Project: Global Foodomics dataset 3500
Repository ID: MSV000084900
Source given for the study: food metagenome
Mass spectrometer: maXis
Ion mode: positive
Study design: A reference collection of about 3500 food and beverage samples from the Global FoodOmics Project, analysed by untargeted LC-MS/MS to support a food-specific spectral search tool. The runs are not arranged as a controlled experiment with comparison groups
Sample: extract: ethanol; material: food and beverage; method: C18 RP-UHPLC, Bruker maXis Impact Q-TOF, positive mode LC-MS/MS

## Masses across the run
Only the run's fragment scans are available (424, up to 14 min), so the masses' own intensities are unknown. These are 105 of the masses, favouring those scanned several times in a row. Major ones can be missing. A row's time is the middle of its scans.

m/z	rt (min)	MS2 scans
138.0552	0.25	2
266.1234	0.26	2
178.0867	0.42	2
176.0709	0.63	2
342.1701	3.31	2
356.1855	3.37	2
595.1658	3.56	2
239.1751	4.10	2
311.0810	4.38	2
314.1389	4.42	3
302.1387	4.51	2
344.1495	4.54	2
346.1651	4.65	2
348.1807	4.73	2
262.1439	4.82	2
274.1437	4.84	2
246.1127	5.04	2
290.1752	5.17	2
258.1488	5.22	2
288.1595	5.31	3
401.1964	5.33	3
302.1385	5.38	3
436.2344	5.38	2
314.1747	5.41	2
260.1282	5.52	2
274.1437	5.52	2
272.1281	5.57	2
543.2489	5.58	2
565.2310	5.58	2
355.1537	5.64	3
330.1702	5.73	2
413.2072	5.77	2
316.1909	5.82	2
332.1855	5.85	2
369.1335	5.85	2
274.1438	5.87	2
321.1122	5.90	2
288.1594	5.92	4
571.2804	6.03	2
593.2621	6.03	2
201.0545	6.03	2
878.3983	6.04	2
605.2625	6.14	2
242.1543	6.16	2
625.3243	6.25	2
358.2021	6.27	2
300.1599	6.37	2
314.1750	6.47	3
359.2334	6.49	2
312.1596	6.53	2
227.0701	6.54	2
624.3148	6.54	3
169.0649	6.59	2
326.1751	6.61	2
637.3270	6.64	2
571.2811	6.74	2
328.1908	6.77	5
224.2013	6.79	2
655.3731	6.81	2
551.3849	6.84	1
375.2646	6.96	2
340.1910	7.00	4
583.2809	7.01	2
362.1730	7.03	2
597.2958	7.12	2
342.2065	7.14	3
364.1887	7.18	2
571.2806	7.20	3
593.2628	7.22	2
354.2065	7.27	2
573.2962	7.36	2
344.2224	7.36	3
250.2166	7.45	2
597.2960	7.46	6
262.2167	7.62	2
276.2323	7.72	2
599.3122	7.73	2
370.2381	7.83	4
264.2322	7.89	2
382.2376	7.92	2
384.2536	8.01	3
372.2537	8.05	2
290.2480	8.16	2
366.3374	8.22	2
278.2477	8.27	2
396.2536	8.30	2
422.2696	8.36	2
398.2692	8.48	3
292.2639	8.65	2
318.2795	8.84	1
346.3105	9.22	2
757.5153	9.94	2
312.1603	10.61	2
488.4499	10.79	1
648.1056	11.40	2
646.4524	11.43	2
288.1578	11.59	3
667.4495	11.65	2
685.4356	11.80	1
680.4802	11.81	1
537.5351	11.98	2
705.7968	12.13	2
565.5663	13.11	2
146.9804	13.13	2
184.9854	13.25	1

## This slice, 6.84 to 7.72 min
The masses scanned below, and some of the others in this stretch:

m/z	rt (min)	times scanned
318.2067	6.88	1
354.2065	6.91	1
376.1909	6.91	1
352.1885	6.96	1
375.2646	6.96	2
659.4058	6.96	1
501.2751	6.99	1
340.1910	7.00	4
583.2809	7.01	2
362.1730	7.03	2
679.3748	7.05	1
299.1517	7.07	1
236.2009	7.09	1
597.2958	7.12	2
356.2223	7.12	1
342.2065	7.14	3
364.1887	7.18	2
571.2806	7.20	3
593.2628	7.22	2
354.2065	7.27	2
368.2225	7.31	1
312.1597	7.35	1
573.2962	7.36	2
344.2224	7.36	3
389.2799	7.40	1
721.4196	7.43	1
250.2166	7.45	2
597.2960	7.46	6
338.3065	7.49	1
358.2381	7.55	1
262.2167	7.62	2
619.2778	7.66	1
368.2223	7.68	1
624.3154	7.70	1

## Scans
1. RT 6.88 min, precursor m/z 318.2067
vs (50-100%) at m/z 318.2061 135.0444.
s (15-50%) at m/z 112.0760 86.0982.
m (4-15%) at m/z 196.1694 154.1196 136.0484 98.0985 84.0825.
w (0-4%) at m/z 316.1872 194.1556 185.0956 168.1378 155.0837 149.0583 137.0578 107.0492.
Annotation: The ion is C19H28NO3+. Likely class: Benzodioxoles.
Fragment ions: 318.2061 C19H28NO3+ (precursor); 196.1694 C12H22NO+ loss of C7H6O2; 185.0956 C13H13O+ loss of C6H15NO2; 168.1378 C10H18NO+ loss of C9H10O2; 112.0760 C6H10NO+

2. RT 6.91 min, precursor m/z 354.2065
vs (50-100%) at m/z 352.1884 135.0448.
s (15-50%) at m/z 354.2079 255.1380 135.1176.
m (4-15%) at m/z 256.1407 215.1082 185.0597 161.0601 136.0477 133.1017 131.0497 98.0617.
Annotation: The ion is C22H28NO3+. Likely class: Benzodioxoles.
Fragment ions: 354.2079 C22H28NO3+ (precursor); 255.1380 C17H19O2+ loss of C5H9NO; 185.0597 C12H9O2+ loss of C10H19NO; 161.0601 C10H9O2+ loss of C12H19NO; 135.1176 C10H15+; 133.1017 C10H13+; 131.0497 C9H7O+

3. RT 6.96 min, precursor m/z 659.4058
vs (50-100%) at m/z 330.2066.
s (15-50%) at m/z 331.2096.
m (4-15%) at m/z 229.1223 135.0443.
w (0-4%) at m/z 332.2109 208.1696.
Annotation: The ion is C40H55N2O6+. Likely class: Benzodioxoles.
Fragment ions: 330.2066 C20H28NO3+; 229.1223 C15H17O2+

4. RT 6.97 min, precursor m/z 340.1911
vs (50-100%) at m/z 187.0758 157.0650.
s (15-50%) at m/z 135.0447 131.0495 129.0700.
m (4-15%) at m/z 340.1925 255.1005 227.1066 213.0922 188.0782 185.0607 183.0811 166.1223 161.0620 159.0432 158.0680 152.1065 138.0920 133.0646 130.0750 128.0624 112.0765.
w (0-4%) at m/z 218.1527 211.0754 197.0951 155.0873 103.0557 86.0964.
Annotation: The ion is C21H26NO3+. Likely class: Benzodioxoles.
Fragment ions: 340.1925 C21H26NO3+ (precursor); 227.1066 C15H15O2+ loss of C6H11NO; 213.0922 C14H13O2+ loss of C7H13NO; 187.0758 C12H11O2+ loss of C9H15NO; 185.0607 C12H9O2+ loss of C9H17NO; 183.0811 C13H11O+ loss of C8H15NO2; 166.1223 C10H16NO+ loss of C11H10O2; 157.0650 C11H9O+ loss of C10H17NO2; 152.1065 C9H14NO+ loss of C12H12O2; 138.0920 C8H12NO+; 133.0646 C9H9O+; 131.0495 C9H7O+; 129.0700 C10H9+; 112.0765 C6H10NO+

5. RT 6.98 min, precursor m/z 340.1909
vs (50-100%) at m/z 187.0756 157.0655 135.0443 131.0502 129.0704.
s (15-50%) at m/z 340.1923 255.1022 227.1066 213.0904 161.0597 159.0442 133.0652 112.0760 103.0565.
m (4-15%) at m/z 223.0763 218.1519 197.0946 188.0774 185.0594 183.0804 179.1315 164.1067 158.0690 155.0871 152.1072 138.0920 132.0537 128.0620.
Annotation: The ion is C21H26NO3+. Likely class: Benzodioxoles.
Fragment ions: 340.1923 C21H26NO3+ (precursor); 255.1022 C16H15O3+ loss of C5H11N; 227.1066 C15H15O2+ loss of C6H11NO; 223.0763 C15H11O2+ loss of C6H15NO; 187.0756 C12H11O2+ loss of C9H15NO; 185.0594 C12H9O2+ loss of C9H17NO; 183.0804 C13H11O+ loss of C8H15NO2; 179.1315 C11H17NO+•; 164.1067 C10H14NO+ loss of C11H12O2; 161.0597 C10H9O2+ loss of C11H17NO; 159.0442 C10H7O2+ loss of C11H19NO; 157.0655 C11H9O+ loss of C10H17NO2; 152.1072 C9H14NO+ loss of C12H12O2; 138.0920 C8H12NO+; 133.0652 C9H9O+; 131.0502 C9H7O+; 129.0704 C10H9+; 128.0620 C10H8+•; 112.0760 C6H10NO+

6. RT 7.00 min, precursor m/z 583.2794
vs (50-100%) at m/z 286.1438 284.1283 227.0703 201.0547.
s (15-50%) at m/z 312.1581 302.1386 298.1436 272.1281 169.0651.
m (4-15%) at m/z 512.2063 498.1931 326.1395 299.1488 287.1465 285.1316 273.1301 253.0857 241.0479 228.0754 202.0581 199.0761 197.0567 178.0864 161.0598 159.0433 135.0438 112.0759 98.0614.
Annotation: C35H39N2O6+; most likely C35H38N2O6 as [M+H]+. No structure assigned. Likely class: Benzodioxoles.
Fragment ions: 498.1931 C30H28NO6+ loss of C5H11N; 326.1395 C19H20NO4+; 312.1581 C16H24O6+•; 302.1386 C17H20NO4+; 298.1436 C18H20NO3+; 286.1438 C17H20NO3+; 284.1283 C17H18NO3+; 272.1281 C16H18NO3+; 253.0857 C16H13O3+; 227.0703 C14H11O3+; 201.0547 C12H9O3+; 199.0761 C13H11O2+; 197.0567 C8H9N2O4+; 178.0864 C10H12NO2+; 169.0651 C12H9O+; 161.0598 C10H9O2+; 112.0759 C6H10NO+

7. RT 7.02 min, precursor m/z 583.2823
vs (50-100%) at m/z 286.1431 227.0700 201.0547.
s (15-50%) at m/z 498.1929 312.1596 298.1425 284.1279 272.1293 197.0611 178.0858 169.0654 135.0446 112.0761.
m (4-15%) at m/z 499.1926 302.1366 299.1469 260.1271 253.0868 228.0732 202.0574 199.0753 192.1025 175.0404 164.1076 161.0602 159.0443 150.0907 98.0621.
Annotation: C35H39N2O6+; most likely C35H38N2O6 as [M+H]+. No structure assigned. Likely class: Benzodioxoles.
Fragment ions: 498.1929 C30H28NO6+ loss of C5H11N; 312.1596 C19H22NO3+; 298.1425 C15H22O6+•; 284.1279 C17H18NO3+; 272.1293 C16H18NO3+; 253.0868 C16H13O3+; 227.0700 C14H11O3+; 201.0547 C12H9O3+; 199.0753 C13H11O2+; 197.0611 C13H9O2+; 192.1025 C11H14NO2+; 178.0858 C10H12NO2+; 175.0404 C10H7O3+; 169.0654 C12H9O+; 164.1076 C10H14NO+; 161.0602 C10H9O2+; 159.0443 C10H7O2+; 112.0761 C6H10NO+

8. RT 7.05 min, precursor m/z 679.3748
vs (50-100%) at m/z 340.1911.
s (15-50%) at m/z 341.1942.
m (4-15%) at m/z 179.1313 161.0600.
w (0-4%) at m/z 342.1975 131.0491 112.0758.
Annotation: The ion is C42H51N2O6+. Likely class: Benzodioxoles.
Fragment ions: 340.1911 C21H26NO3+; 179.1313 C11H17NO+•; 161.0600 C10H9O2+

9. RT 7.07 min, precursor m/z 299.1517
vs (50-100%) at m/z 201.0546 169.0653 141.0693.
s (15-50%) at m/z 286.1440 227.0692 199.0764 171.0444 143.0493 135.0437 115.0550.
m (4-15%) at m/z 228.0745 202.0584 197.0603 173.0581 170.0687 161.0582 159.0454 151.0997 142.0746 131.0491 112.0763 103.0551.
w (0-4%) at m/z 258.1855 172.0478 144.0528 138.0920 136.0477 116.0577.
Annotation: By mass alone: 115.0550 C9H7+, 112.0763 C6H10NO+.

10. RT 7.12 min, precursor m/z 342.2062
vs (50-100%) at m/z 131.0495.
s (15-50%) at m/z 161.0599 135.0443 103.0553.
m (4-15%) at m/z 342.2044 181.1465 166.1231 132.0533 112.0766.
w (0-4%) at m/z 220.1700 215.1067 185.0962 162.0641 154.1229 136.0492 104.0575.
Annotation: The ion is C21H28NO3+. Likely class: Benzodioxoles.
Fragment ions: 166.1231 C10H16NO+ loss of C11H12O2; 161.0599 C10H9O2+ loss of C11H19NO; 131.0495 C9H7O+; 112.0766 C6H10NO+; 103.0553 C8H7+

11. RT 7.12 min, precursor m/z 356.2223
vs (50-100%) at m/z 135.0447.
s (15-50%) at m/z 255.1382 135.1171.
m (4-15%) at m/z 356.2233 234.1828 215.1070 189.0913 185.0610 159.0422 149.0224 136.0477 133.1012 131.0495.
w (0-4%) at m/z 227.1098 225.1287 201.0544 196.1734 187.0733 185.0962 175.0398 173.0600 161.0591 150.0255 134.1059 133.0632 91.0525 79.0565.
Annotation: The ion is C22H30NO3+. Likely class: Benzodioxoles.
Fragment ions: 356.2233 C22H30NO3+ (precursor); 255.1382 C17H19O2+ loss of C5H11NO; 215.1070 C14H15O2+ loss of C8H15NO; 189.0913 C12H13O2+ loss of C10H17NO; 185.0610 C12H9O2+ loss of C10H21NO; 135.1171 C10H15+; 133.1012 C10H13+; 131.0495 C9H7O+

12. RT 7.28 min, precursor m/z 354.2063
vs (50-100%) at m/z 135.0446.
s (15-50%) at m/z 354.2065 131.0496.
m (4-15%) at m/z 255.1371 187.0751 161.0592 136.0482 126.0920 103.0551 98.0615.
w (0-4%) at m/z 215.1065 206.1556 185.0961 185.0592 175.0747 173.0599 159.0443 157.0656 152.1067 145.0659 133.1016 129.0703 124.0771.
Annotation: The ion is C22H28NO3+. Likely class: Benzodioxoles.
Fragment ions: 354.2065 C22H28NO3+ (precursor); 187.0751 C12H11O2+ loss of C10H17NO; 161.0592 C10H9O2+ loss of C12H19NO; 131.0496 C9H7O+; 126.0920 C7H12NO+; 103.0551 C8H7+

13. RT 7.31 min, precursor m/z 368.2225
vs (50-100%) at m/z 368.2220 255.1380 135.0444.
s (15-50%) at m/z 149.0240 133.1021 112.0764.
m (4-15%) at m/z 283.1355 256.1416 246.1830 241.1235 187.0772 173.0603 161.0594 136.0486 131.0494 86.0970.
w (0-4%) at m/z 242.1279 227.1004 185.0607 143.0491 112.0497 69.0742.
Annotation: The ion is C23H30NO3+. Likely class: Benzodioxoles.
Fragment ions: 368.2220 C23H30NO3+ (precursor); 255.1380 C17H19O2+ loss of C6H11NO; 241.1235 C16H17O2+ loss of C7H13NO; 173.0603 C11H9O2+ loss of C12H21NO; 161.0594 C10H9O2+; 149.0240 C8H5O3+; 133.1021 C10H13+; 131.0494 C9H7O+; 112.0764 C6H10NO+; 86.0970 C5H12N+

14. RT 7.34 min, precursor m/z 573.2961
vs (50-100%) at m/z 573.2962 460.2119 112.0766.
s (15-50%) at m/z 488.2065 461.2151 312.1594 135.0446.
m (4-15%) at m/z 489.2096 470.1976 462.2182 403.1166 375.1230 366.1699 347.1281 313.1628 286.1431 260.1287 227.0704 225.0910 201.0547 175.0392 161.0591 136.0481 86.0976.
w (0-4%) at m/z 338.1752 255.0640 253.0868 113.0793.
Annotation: C34H41N2O6+; most likely C34H40N2O6 as [M+H]+. No structure assigned. Likely class: Benzodioxoles.
Fragment ions: 573.2962 C34H41N2O6+ (precursor); 488.2065 C29H30NO6+ loss of C5H11N; 470.1976 C29H28NO5+ loss of C5H13NO; 460.2119 C28H30NO5+ loss of C6H11NO; 375.1230 C23H19O5+ loss of C11H22N2O; 366.1699 C22H24NO4+; 347.1281 C22H19O4+; 312.1594 C19H22NO3+; 260.1287 C15H18NO3+; 227.0704 C14H11O3+; 225.0910 C15H13O2+; 201.0547 C12H9O3+; 175.0392 C10H7O3+; 161.0591 C10H9O2+; 112.0766 C6H10NO+; 86.0976 C5H12N+
Possible structures for C34H40N2O6 [M+H]+ (probability): O=C(C1C=CC(c2ccc3c(c2)OCO3)C(C(=O)N2CCCCC2)C1CCc1ccc2c(c1)OCO2)N1CCCCC1 0.27; O=C(C=CC1C(CCc2ccc3c(c2)OCO3)C(C(=O)N2CCCCC2)C1c1ccc2c(c1)OCO2)N1CCCCC1 0.06; O=C(C1C=CC(c2ccc3c(c2)OCO3)C(CCc2ccc3c(c2)OCO3)C1C(=O)N1CCCCC1)N1CCCCC1 (in silico) 0.05; other 0.62

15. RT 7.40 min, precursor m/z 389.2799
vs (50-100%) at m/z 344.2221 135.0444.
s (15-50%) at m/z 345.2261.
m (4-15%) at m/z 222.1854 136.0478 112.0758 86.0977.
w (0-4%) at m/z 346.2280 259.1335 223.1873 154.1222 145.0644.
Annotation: C23H37N2O3+; most likely C23H33NO3 as [M+NH4]+. No structure assigned. Likely class: Benzodioxoles.
Fragment ions: 344.2221 C21H30NO3+ loss of C2H7N; 222.1854 C14H24NO+ loss of C9H13NO2; 112.0758 C6H10NO+
Possible structures for C23H33NO3 [M+NH4]+ (probability): 11-(1,3-benzodioxol-5-yl)-1-piperidin-1-ylundec-10-en-1-one, O=C(CCCCCCCCC=Cc1ccc2c(c1)OCO2)N1CCCCC1 (in silico) 0.21; other 0.79

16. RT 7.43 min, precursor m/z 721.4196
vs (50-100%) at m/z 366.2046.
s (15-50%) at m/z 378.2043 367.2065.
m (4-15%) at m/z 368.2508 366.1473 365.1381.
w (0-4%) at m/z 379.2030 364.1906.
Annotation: Ranked ion formulas (unconfirmed): C38H62N2O9P+, score 0.10.

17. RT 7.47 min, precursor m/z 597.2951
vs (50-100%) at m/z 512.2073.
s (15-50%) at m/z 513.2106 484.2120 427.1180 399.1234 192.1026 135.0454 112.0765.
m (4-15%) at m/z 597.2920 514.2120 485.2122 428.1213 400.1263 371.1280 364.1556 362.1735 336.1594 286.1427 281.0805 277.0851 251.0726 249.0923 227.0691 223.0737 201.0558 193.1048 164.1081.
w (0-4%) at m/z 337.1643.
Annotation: C36H41N2O6+; most likely C36H40N2O6 as [M+H]+. No structure assigned. Likely class: Benzodioxoles.
Fragment ions: 597.2920 C36H41N2O6+ (precursor); 512.2073 C31H30NO6+ loss of C5H11N; 485.2122 C34H29O3+; 484.2120 C30H30NO5+ loss of C6H11NO; 427.1180 C26H19O6+ loss of C10H22N2; 399.1234 C25H19O5+ loss of C11H22N2O; 371.1280 C24H19O4+; 364.1556 C22H22NO4+; 336.1594 C21H22NO3+; 281.0805 C17H13O4+; 249.0923 C17H13O2+; 201.0558 C12H9O3+; 192.1026 C11H14NO2+; 164.1081 C10H14NO+; 112.0765 C6H10NO+

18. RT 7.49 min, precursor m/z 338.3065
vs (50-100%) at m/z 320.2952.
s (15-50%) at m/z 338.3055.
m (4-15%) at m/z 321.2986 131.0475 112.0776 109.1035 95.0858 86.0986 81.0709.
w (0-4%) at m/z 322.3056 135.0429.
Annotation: Ranked ion formulas (unconfirmed): C21H40NO2+, score 0.71. The first would be C21H39NO2 as [M+H]+. If C21H40NO2+: fragments: 320.2952 C21H38NO+, 95.0858 C7H11+, 81.0709 C6H9+.

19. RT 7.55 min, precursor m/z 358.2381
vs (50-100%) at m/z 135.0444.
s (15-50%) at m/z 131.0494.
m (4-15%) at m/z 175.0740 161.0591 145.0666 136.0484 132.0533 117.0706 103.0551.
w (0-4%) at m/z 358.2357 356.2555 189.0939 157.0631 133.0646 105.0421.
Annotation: The ion is C22H32NO3+. Likely class: Benzodioxoles.
Fragment ions: 358.2357 C22H32NO3+ (precursor); 131.0494 C9H7O+; 117.0706 C9H9+; 103.0551 C8H7+

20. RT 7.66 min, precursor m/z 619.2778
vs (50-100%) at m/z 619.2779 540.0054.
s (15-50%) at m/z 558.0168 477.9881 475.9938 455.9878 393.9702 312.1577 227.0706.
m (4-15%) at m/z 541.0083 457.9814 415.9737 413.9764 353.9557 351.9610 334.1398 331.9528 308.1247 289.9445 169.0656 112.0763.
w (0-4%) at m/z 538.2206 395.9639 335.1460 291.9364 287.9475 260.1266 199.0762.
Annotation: The ion is C36H40N2NaO6+. Another ion of the same compound would help confirm this. Some main peaks are unassigned, so the spectrum may be mixed.

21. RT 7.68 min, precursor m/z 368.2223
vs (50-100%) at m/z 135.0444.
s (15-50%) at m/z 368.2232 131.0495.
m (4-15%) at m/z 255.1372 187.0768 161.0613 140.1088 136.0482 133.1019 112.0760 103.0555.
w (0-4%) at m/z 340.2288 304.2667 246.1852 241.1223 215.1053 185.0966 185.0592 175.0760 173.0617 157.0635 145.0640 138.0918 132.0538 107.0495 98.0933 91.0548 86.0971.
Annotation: The ion is C23H30NO3+. Likely class: Benzodioxoles.
Fragment ions: 368.2232 C23H30NO3+ (precursor); 187.0768 C12H11O2+ loss of C11H19NO; 133.1019 C10H13+; 131.0495 C9H7O+; 112.0760 C6H10NO+; 103.0555 C8H7+

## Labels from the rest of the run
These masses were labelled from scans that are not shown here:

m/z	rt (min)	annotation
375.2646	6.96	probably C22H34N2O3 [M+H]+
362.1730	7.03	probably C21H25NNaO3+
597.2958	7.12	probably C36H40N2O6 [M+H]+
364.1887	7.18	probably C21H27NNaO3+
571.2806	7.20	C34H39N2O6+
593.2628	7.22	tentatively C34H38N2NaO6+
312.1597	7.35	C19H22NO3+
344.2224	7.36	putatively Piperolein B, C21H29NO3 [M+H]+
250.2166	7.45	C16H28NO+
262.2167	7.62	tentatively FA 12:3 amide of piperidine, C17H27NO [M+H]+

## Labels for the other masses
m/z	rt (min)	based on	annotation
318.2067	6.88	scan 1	C19H28NO3+
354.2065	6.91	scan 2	C22H28NO3+
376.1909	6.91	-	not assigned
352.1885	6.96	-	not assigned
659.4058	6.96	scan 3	C40H55N2O6+
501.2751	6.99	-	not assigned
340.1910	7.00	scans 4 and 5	C21H26NO3+
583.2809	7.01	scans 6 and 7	probably C35H38N2O6 [M+H]+
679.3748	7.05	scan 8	C42H51N2O6+
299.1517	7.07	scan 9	not assigned
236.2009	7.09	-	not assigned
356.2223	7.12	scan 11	C22H30NO3+
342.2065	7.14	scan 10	C21H28NO3+
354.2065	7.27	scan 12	C22H28NO3+
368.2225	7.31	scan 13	C23H30NO3+
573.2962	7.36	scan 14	probably C34H40N2O6 [M+H]+
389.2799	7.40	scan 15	probably C23H33NO3 [M+NH4]+
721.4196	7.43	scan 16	not assigned
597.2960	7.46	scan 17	probably C36H40N2O6 [M+H]+
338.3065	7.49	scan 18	not assigned
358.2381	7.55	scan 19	C22H32NO3+
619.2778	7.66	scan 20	probably C36H40N2NaO6+ (the spectrum may be mixed)
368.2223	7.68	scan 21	C23H30NO3+
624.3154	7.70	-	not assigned